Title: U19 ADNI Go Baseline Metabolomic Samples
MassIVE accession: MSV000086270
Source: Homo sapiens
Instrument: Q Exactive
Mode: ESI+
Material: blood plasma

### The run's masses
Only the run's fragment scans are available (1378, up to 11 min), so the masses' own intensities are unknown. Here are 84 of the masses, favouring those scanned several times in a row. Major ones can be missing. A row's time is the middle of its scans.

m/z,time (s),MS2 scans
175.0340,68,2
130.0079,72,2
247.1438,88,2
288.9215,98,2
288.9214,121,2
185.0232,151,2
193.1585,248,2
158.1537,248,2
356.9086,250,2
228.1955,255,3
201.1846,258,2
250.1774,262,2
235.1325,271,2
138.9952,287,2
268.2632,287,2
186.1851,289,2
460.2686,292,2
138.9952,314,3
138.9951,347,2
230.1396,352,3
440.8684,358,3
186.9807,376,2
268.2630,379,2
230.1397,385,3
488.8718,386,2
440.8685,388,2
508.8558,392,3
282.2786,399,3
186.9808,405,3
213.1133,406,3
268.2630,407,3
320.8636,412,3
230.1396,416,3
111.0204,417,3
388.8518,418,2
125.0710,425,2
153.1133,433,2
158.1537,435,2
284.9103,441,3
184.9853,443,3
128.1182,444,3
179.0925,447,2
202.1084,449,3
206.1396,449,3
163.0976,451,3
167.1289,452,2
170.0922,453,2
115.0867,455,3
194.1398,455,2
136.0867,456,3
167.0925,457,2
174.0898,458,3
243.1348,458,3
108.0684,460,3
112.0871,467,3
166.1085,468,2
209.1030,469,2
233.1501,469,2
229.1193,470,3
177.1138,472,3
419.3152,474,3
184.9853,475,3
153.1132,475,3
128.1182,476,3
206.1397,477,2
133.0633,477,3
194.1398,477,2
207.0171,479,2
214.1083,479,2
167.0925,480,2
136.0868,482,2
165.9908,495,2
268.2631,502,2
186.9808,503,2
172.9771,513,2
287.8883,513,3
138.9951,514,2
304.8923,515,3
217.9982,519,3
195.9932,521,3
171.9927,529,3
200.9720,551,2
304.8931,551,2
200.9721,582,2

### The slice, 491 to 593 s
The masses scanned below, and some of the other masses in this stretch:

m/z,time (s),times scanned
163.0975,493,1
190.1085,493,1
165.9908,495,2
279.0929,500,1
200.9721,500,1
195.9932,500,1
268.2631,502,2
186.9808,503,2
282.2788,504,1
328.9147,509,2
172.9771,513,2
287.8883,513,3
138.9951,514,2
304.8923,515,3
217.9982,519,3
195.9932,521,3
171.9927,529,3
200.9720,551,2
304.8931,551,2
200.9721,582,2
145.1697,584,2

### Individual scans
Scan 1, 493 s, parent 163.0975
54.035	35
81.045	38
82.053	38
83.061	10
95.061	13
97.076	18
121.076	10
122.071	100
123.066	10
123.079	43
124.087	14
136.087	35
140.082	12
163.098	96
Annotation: Ion formula C8H11N4+; adduct and structure open. (p = 1.00).
Annotated peaks:
54.035: C3H4N+
81.045: C4H5N2+ (C4H6N2 lost)
83.061: C4H7N2+ (C4H4N2 lost)
95.061: C5H7N2+ (C3H4N2 lost)
97.076: C5H9N2+ (C3H2N2 lost)
121.076: C7H9N2+ (CH2N2 lost)
122.071: C6H8N3+ (C2H3N lost)
123.066: C5H7N4+ (C3H4 lost)
123.079: C6H9N3+•
124.087: C6H10N3+ (C2HN lost)
136.087: C7H10N3+ (HCN lost)
163.098: C8H11N4+ precursor

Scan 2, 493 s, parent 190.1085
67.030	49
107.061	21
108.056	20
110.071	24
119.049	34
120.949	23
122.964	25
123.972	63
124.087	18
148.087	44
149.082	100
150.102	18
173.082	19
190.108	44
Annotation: Ion formula C9H12N5+; adduct and structure open. (p = 0.95).
Annotated peaks:
67.030: C3H3N2+
107.061: C6H7N2+ (C3H5N3 lost)
108.056: C5H6N3+ (C4H6N2 lost)
110.071: C5H8N3+ (C4H4N2 lost)
124.087: C6H10N3+ (C3H2N2 lost)
148.087: C8H10N3+ (CH2N2 lost)
149.082: C7H9N4+ (C2H3N lost)
150.102: C8H12N3+ (CN2 lost)
173.082: C9H9N4+ (NH3 lost)
190.108: C9H12N5+ precursor

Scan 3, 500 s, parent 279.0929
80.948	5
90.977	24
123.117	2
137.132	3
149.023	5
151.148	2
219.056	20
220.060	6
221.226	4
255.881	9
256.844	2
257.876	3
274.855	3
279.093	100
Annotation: Ion formula C18H16OP+; adduct and structure open.

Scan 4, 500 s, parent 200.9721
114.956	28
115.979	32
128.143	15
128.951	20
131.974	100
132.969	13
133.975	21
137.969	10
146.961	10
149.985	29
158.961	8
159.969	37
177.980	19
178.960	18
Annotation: Reads as inorganic or metal-containing ion. (p = 0.80)

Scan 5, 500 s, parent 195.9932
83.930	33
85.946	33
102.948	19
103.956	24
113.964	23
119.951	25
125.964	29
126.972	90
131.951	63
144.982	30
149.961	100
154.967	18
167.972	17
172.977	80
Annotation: Reads as inorganic or metal-containing ion. (p = 0.80)

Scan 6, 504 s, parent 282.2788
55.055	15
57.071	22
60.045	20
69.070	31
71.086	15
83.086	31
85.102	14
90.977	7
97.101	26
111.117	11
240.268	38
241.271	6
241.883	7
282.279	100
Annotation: Ion formula C18H36NO+; adduct and structure open. (p = 1.00).
Ranked candidates:
N-[(E)-hexadec-2-enyl]acetamide, CCCCCCCCCCCCCC=CCNC(C)=O as [M+H]+ 0.44
N-[(2S,3R)-3-hydroxyhexadecan-2-yl]acetamide, CCCCCCCCCCCCCC(O)C(C)NC(C)=O as [M+H-H2O]+ 0.08
other 0.48
Annotated peaks:
55.055: C4H7+
57.071: C4H9+
60.045: C2H6NO+
69.070: C5H9+
71.086: C5H11+
83.086: C6H11+
85.102: C6H13+
97.101: C7H13+
111.117: C8H15+
240.268: C16H34N+ (C2H2O lost)
282.279: C18H36NO+ precursor

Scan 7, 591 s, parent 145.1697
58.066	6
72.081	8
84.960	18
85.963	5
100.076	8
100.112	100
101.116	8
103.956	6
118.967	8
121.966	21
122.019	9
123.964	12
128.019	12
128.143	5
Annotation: Ion C8H21N2+, likely [M+H]+ of C8H20N2; structure open. (p = 0.91). Class: Organonitrogen compounds.
Ranked candidates for C8H20N2 [M+H]+:
N,N'-diethylbutane-1,4-diamine, CCNCCCCNCC 0.17
other 0.83
Annotated peaks:
58.066: C3H8N+ (C5H13N lost)
72.081: C4H10N+ (C4H11N lost)
100.112: C6H14N+ (C2H7N lost)
128.143: C8H18N+ (NH3 lost)

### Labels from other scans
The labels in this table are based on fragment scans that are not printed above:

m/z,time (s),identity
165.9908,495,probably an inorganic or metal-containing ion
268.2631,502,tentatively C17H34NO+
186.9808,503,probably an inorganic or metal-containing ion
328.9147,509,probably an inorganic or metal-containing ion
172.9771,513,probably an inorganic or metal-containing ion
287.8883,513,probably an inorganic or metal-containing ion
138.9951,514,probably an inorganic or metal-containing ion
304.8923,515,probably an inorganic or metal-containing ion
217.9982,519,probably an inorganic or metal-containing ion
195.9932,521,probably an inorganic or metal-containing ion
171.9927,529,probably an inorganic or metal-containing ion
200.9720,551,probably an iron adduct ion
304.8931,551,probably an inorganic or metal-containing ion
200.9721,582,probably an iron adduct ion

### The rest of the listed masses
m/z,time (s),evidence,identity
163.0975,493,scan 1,C8H11N4+
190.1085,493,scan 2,C9H12N5+
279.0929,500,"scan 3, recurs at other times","probably C18H16OP+ (perhaps background, or a peak's tail)"
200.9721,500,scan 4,probably an inorganic or metal-containing ion
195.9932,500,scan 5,probably an inorganic or metal-containing ion
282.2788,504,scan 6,C18H36NO+
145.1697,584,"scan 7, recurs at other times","probably C8H20N2 [M+H]+ (perhaps background, or a peak's tail)"